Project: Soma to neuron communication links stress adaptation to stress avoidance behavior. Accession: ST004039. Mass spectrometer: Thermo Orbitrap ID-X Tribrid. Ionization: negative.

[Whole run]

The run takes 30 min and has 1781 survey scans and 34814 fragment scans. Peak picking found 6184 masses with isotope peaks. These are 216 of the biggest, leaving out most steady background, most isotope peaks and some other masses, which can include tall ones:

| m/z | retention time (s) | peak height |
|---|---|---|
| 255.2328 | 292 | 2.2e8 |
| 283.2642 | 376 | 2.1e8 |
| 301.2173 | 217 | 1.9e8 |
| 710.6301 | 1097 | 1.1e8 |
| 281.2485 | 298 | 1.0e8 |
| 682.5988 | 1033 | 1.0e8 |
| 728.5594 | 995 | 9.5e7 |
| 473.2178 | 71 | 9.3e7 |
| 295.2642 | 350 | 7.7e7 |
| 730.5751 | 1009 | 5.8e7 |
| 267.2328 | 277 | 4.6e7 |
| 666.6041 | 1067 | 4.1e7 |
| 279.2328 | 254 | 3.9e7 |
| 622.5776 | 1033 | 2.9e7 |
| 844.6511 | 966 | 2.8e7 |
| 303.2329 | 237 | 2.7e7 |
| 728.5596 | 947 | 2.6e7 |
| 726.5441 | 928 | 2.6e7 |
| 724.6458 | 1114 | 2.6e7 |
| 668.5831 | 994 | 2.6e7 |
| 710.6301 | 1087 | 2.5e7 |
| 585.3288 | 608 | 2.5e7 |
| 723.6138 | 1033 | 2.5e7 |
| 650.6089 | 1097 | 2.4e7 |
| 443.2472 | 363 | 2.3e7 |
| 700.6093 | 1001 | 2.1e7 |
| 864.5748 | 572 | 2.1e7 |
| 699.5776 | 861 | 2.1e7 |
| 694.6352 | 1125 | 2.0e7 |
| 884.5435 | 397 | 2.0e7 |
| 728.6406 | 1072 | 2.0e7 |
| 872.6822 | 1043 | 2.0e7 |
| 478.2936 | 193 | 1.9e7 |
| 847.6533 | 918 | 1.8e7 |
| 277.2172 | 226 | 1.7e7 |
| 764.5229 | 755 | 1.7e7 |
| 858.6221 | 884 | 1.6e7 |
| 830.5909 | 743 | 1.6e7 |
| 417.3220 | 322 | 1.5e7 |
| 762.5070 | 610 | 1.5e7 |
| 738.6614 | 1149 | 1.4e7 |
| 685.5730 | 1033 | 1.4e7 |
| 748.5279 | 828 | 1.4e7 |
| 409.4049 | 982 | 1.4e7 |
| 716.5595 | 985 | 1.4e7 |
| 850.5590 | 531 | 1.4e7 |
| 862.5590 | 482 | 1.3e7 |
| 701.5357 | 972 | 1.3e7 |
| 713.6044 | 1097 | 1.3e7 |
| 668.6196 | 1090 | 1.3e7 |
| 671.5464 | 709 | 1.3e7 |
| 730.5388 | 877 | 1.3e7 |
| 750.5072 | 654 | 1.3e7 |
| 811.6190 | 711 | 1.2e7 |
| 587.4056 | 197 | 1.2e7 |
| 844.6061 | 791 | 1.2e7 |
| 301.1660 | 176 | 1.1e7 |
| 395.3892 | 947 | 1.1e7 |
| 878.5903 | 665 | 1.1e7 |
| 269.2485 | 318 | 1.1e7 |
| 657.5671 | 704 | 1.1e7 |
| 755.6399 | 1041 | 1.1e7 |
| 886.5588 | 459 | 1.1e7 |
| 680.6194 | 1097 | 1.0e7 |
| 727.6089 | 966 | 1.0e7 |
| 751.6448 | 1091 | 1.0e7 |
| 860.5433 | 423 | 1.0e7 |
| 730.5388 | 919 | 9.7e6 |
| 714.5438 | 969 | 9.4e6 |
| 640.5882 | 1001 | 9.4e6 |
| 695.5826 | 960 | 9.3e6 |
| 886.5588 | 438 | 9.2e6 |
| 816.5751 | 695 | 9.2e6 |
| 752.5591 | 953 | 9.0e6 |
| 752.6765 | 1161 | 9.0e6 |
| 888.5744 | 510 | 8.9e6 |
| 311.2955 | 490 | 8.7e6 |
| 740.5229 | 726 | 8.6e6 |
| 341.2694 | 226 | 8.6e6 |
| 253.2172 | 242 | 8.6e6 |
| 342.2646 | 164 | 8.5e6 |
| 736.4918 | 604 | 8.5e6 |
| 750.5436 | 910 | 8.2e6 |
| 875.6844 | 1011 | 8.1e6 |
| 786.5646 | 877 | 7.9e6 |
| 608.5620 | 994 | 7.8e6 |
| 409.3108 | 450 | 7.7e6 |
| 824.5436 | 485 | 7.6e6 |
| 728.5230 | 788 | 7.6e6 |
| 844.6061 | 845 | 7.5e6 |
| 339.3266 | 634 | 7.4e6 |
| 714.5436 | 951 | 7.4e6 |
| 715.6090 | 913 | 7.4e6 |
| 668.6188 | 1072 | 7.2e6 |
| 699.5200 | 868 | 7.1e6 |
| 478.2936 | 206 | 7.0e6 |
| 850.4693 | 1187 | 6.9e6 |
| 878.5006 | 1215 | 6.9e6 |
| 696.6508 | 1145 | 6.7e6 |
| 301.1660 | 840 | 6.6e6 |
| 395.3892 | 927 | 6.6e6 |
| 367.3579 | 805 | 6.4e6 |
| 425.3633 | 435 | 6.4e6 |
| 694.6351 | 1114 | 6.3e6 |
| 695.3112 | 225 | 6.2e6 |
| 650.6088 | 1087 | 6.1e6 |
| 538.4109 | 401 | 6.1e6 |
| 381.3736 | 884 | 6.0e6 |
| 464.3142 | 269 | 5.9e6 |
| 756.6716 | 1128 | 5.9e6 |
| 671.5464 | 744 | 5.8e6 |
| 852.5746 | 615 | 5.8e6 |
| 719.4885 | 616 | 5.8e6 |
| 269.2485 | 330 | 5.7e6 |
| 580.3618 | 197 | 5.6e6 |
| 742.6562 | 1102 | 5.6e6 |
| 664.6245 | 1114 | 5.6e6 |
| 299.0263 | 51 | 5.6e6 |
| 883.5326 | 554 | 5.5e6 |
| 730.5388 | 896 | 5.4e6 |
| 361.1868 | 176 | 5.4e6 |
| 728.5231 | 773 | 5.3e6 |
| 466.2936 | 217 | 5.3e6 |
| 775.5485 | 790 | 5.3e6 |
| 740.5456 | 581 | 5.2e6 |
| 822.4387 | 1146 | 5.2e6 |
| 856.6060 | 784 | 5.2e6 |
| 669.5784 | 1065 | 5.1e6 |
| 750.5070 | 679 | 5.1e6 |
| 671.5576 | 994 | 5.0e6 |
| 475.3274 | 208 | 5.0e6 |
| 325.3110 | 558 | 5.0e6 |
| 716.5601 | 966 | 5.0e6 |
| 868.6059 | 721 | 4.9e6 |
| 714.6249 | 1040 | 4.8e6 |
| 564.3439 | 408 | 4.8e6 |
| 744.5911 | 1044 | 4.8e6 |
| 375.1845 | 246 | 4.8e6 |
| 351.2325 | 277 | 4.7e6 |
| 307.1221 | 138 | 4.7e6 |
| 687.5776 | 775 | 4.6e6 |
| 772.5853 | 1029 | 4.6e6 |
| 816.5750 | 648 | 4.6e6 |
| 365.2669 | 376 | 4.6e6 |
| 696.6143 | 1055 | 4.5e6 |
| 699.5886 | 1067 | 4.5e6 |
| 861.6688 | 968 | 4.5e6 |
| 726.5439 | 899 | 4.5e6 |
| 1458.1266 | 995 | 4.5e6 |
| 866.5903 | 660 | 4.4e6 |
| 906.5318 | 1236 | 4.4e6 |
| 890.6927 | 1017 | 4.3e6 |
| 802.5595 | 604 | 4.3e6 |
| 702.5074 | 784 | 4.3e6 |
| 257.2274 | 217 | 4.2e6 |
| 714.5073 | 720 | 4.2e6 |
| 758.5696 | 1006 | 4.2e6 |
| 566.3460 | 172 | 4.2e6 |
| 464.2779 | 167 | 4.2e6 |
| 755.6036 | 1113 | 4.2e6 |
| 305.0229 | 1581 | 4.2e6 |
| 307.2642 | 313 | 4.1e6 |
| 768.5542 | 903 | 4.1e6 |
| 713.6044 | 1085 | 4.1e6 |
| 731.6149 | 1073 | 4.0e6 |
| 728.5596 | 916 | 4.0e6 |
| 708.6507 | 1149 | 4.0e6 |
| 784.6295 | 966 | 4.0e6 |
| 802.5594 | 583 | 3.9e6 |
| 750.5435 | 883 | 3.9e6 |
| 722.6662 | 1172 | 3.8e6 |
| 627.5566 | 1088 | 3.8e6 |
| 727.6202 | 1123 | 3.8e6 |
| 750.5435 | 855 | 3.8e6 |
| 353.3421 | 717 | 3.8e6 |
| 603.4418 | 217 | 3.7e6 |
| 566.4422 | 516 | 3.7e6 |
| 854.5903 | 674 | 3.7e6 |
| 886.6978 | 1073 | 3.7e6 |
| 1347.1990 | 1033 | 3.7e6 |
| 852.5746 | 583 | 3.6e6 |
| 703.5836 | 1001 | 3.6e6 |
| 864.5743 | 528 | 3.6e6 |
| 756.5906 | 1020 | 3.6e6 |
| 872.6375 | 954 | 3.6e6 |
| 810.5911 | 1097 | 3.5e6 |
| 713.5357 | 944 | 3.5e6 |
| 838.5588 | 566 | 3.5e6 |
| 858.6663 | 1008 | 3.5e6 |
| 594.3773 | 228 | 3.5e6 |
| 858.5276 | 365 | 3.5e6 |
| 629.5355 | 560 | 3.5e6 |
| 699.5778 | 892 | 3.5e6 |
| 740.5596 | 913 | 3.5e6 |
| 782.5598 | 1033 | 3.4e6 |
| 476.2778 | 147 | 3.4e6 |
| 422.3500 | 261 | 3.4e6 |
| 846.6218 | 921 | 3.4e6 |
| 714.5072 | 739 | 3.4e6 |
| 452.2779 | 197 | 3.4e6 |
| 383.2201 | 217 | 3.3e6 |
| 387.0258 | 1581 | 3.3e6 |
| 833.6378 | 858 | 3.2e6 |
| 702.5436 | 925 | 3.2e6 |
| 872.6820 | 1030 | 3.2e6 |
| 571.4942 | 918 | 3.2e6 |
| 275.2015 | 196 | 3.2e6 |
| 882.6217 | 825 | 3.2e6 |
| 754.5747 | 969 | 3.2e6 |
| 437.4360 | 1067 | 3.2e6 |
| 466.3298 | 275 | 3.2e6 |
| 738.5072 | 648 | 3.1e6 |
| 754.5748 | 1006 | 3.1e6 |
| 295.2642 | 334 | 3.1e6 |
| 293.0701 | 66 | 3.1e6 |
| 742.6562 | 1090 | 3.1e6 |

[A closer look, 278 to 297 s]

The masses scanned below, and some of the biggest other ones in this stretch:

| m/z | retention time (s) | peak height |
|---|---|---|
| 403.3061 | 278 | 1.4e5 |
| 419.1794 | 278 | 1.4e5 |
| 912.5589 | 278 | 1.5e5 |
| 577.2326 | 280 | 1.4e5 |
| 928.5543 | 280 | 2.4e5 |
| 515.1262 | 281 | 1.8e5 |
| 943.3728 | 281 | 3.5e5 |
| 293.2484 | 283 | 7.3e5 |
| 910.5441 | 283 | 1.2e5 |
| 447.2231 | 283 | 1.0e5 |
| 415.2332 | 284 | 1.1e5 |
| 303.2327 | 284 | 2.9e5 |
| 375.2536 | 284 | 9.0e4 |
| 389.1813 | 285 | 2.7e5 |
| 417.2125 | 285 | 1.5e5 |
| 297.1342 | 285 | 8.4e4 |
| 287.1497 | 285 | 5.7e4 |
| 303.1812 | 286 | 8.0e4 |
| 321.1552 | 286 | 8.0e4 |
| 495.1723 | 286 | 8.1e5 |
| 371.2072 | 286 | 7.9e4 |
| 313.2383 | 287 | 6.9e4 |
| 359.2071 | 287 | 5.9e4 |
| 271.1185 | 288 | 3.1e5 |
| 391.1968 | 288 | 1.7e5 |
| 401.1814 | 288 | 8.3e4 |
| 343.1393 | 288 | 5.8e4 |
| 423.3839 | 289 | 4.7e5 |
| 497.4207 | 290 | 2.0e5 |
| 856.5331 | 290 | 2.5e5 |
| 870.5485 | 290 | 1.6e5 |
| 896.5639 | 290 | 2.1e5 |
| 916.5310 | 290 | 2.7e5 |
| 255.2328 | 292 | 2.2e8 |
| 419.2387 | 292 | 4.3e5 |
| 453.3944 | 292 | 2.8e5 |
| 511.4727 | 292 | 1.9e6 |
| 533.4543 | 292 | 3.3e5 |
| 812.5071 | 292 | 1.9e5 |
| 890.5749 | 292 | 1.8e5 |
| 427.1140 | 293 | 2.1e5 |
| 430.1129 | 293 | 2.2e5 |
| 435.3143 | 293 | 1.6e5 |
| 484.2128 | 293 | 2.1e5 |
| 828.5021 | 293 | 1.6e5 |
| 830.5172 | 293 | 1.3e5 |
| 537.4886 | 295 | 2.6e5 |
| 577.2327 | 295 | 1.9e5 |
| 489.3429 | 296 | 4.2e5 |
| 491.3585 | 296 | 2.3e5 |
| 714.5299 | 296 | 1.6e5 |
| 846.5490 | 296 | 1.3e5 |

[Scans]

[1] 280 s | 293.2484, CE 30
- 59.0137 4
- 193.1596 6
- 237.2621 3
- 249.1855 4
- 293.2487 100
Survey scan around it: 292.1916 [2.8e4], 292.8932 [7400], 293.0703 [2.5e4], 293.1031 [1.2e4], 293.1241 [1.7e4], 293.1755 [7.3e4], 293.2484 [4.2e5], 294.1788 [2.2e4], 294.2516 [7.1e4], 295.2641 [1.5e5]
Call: Ion formula C19H33O2-; adduct and structure open. Estimated probability 0.97.
Peak formulas, by exact mass:
59.0137 = C2H3O2-
193.1596 = C13H21O-
249.1855 = C16H25O2-
293.2487 = precursor

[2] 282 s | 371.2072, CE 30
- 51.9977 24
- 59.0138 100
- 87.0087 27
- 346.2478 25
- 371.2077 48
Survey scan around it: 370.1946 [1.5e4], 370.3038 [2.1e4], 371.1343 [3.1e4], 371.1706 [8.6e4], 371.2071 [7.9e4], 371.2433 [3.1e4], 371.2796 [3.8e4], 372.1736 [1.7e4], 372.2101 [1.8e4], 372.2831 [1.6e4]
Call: Ion formula C19H31O7-; adduct and structure open. Estimated probability 0.96.
Peak formulas, by exact mass:
59.0138 = C2H3O2-
87.0087 = C3H3O3-
371.2077 = precursor

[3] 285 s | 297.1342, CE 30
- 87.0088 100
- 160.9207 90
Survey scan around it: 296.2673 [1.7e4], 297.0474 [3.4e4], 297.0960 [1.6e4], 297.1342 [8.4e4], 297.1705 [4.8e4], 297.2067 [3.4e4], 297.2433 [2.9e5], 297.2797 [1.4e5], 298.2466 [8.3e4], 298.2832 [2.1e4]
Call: Tentative composition C15H21O6-. This scan alone may not settle the call. Estimated probability 0.71. The spectrum may be mixed.
Peak formulas, by exact mass:
87.0088 = C3H3O3-

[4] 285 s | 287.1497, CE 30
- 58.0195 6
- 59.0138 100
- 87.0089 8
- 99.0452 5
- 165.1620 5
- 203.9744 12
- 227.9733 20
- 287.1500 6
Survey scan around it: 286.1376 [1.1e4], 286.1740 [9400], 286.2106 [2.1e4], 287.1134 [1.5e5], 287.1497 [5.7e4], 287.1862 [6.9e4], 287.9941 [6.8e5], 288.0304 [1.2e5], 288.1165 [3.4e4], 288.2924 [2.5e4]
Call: Tentative composition C14H23O6-. Estimated probability 0.57. The spectrum may be mixed.
Peak formulas, by exact mass:
59.0138 = C2H3O2-
87.0089 = C3H3O3-
99.0452 = C5H7O2-
287.1500 = precursor

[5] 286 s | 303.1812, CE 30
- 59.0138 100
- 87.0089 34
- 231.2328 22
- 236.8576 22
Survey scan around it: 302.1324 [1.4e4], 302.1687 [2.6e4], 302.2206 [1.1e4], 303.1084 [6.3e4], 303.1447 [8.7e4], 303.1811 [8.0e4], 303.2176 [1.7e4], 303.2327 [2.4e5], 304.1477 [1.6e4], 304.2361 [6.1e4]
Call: Ion formula C15H27O6-; adduct and structure open. Estimated probability 0.90.
Peak formulas, by exact mass:
59.0138 = C2H3O2-
87.0089 = C3H3O3-

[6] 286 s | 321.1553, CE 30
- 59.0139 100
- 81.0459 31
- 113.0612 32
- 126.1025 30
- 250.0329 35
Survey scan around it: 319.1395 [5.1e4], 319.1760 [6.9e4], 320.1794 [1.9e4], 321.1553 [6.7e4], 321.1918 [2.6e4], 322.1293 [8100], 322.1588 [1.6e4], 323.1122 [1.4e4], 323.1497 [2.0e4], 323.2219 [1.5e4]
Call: Tentative composition C14H25O8-. Estimated probability 0.85.
Peak formulas, by exact mass:
59.0139 = C2H3O2-
113.0612 = C6H9O2-

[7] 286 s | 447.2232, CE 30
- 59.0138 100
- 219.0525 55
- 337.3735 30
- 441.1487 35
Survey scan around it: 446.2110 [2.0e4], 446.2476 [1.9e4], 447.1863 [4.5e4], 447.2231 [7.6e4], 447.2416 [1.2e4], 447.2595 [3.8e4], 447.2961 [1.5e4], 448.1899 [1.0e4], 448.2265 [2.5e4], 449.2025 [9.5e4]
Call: Ion formula C21H35O10-; adduct and structure open. This scan alone may not settle the call. The spectrum may be mixed.

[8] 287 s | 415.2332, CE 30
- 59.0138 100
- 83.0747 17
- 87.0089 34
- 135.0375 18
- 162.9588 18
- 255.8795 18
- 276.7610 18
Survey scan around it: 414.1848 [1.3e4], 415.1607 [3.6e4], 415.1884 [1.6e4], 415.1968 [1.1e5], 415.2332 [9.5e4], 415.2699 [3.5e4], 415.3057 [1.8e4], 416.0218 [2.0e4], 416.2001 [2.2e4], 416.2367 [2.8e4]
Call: Tentative composition C21H35O8-. Estimated probability 0.65. The spectrum may be mixed.
Peak formulas, by exact mass:
59.0138 = C2H3O2-
87.0089 = C3H3O3-

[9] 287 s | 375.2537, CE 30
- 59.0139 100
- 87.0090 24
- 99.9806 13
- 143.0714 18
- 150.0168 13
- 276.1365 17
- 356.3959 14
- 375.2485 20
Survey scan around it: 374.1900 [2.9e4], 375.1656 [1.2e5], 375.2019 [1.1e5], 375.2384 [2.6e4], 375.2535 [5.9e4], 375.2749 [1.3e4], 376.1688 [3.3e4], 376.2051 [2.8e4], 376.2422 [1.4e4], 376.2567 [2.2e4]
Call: Tentative composition C23H35O4-. Estimated probability 0.65. The spectrum may be mixed.
Peak formulas, by exact mass:
59.0139 = C2H3O2-
87.0090 = C3H3O3-
99.9806 = C3O4-•
143.0714 = C7H11O3-
276.1365 = C16H20O4-•

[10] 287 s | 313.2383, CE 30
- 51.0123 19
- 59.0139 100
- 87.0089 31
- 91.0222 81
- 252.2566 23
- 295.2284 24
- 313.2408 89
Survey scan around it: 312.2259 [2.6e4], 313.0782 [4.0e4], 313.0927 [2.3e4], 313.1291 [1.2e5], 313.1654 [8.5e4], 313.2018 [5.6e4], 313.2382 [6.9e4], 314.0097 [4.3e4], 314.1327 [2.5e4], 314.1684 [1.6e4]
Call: No formula scored well. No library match. The spectrum may be mixed.

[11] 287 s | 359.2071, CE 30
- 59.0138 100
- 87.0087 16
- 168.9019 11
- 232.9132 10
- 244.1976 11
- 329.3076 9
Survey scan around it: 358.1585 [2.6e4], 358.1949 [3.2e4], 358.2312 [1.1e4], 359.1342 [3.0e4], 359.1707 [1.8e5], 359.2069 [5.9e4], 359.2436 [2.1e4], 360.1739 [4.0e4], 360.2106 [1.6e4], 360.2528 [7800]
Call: Tentative composition C18H31O7-. Estimated probability 0.65. The spectrum may be mixed.
Peak formulas, by exact mass:
59.0138 = C2H3O2-
87.0087 = C3H3O3-

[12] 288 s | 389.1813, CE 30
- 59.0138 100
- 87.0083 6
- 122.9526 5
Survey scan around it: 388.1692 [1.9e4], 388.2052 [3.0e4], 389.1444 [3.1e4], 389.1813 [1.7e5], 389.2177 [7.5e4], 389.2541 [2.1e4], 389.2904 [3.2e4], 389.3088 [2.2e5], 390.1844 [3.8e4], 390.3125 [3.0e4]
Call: Ion formula C18H29O9-; adduct and structure open. Estimated probability 0.94.
Peak formulas, by exact mass:
59.0138 = C2H3O2-
87.0083 = C3H3O3-

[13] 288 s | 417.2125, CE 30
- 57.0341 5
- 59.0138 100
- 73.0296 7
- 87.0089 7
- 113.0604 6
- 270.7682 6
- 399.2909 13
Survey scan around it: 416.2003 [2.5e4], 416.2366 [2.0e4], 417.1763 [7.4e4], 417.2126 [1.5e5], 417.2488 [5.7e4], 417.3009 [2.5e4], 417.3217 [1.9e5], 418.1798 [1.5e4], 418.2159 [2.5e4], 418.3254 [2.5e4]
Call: Ion formula C20H33O9-; adduct and structure open. Estimated probability 0.97.
Peak formulas, by exact mass:
57.0341 = C3H5O-
59.0138 = C2H3O2-
73.0296 = C3H5O2-
87.0089 = C3H3O3-
113.0604 = C6H9O2-

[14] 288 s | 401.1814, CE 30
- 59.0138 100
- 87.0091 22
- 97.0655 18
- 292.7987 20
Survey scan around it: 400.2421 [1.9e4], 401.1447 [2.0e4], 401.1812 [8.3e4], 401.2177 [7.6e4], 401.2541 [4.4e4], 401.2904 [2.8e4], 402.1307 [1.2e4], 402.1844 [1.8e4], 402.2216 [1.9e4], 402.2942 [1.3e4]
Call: Ion formula C19H29O9-; adduct and structure open. Estimated probability 0.98.
Peak formulas, by exact mass:
59.0138 = C2H3O2-
87.0091 = C3H3O3-
97.0655 = C6H9O-

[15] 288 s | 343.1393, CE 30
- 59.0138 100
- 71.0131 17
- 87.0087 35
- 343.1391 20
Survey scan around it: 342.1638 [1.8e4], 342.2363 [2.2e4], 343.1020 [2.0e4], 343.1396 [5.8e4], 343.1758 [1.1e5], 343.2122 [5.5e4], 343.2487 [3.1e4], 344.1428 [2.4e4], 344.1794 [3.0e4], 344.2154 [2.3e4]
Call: Ion formula C16H23O8-; adduct and structure open. Estimated probability 1.00.
Peak formulas, by exact mass:
59.0138 = C2H3O2-
71.0131 = C3H3O2-
87.0087 = C3H3O3-
343.1391 = precursor

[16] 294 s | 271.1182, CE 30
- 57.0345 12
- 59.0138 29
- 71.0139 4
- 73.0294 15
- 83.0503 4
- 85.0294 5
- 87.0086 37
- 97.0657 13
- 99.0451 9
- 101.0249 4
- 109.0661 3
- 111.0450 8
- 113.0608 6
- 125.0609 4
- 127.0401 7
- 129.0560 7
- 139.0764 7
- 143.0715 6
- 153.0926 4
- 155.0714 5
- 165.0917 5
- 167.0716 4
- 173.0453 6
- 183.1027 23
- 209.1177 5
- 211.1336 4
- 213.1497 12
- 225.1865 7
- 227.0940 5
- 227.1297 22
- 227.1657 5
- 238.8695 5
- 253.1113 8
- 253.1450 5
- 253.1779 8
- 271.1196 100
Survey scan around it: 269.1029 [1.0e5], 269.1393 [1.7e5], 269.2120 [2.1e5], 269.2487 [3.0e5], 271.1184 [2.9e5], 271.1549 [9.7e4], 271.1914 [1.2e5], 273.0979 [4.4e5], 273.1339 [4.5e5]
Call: Ion formula C13H19O6-; adduct and structure open. Estimated probability 0.97.
Peak formulas, by exact mass:
57.0345 = C3H5O-
59.0138 = C2H3O2-
71.0139 = C3H3O2-
73.0294 = C3H5O2-
83.0503 = C5H7O-
85.0294 = C4H5O2-
87.0086 = C3H3O3-
97.0657 = C6H9O-
99.0451 = C5H7O2-
101.0249 = C4H5O3-
109.0661 = C7H9O-
111.0450 = C6H7O2-
113.0608 = C6H9O2-
125.0609 = C7H9O2-
127.0401 = C6H7O3-
129.0560 = C6H9O3-
139.0764 = C8H11O2-
143.0715 = C7H11O3-
153.0926 = C9H13O2-
155.0714 = C8H11O3-
165.0917 = C10H13O2-
167.0716 = C9H11O3-
173.0453 = C7H9O5-
183.1027 = C10H15O3-
209.1177 = C12H17O3-
227.1297 = C12H19O4-
271.1196 = precursor

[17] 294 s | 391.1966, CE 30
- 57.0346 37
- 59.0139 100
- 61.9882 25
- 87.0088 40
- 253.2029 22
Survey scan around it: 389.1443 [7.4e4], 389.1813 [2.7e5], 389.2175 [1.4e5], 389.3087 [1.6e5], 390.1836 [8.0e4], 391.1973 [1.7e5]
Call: Ion formula C18H31O9-; adduct and structure open. Estimated probability 0.92.
Peak formulas, by exact mass:
57.0346 = C3H5O-
59.0139 = C2H3O2-
87.0088 = C3H3O3-

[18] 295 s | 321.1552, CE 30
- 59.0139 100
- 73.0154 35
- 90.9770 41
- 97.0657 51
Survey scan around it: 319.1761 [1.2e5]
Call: Ion formula C14H25O8-; adduct and structure open. Estimated probability 0.95.
Peak formulas, by exact mass:
59.0139 = C2H3O2-
97.0657 = C6H9O-

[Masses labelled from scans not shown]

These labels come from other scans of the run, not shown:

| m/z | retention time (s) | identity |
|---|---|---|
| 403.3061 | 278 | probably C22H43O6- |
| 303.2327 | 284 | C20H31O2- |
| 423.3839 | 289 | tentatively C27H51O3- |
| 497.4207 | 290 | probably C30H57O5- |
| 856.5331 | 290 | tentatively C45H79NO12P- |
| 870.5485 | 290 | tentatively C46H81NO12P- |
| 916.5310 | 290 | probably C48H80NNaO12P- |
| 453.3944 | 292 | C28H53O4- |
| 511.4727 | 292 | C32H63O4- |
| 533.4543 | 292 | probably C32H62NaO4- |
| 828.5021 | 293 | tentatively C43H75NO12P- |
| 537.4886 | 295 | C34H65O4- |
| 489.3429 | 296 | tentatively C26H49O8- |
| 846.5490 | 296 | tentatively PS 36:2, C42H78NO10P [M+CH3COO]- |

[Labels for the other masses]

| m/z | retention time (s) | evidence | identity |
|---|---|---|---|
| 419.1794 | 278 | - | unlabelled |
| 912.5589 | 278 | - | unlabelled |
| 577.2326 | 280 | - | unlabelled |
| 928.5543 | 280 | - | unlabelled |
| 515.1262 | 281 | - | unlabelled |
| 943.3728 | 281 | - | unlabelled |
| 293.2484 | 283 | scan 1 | C19H33O2- |
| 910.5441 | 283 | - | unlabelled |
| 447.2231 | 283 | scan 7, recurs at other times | probably C21H35O10- (the spectrum may be mixed) (perhaps background, or a peak's tail) |
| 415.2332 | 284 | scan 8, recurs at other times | tentatively C21H35O8- (the spectrum may be mixed) (perhaps background, or a peak's tail) |
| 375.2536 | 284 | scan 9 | tentatively C23H35O4- (the spectrum may be mixed) |
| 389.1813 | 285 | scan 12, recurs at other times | C18H29O9- (perhaps background, or a peak's tail) |
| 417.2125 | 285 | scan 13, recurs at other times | C20H33O9- (perhaps background, or a peak's tail) |
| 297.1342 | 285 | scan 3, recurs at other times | tentatively C15H21O6- (the spectrum may be mixed) (perhaps background, or a peak's tail) |
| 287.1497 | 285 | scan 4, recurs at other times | tentatively C14H23O6- (the spectrum may be mixed) (perhaps background, or a peak's tail) |
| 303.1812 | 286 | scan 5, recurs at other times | C15H27O6- (perhaps background, or a peak's tail) |
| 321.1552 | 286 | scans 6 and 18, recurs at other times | tentatively C14H25O8- (perhaps background, or a peak's tail) |
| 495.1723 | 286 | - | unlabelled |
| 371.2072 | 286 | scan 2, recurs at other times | C19H31O7- (perhaps background, or a peak's tail) |
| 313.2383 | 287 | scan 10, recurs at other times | unlabelled (perhaps background, or a peak's tail) |
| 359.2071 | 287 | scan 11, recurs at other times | tentatively C18H31O7- (the spectrum may be mixed) (perhaps background, or a peak's tail) |
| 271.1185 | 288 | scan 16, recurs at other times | C13H19O6- (perhaps background, or a peak's tail) |
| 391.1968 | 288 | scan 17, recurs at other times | C18H31O9- (perhaps background, or a peak's tail) |
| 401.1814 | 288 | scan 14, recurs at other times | C19H29O9- (perhaps background, or a peak's tail) |
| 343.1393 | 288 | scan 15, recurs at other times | C16H23O8- (perhaps background, or a peak's tail) |
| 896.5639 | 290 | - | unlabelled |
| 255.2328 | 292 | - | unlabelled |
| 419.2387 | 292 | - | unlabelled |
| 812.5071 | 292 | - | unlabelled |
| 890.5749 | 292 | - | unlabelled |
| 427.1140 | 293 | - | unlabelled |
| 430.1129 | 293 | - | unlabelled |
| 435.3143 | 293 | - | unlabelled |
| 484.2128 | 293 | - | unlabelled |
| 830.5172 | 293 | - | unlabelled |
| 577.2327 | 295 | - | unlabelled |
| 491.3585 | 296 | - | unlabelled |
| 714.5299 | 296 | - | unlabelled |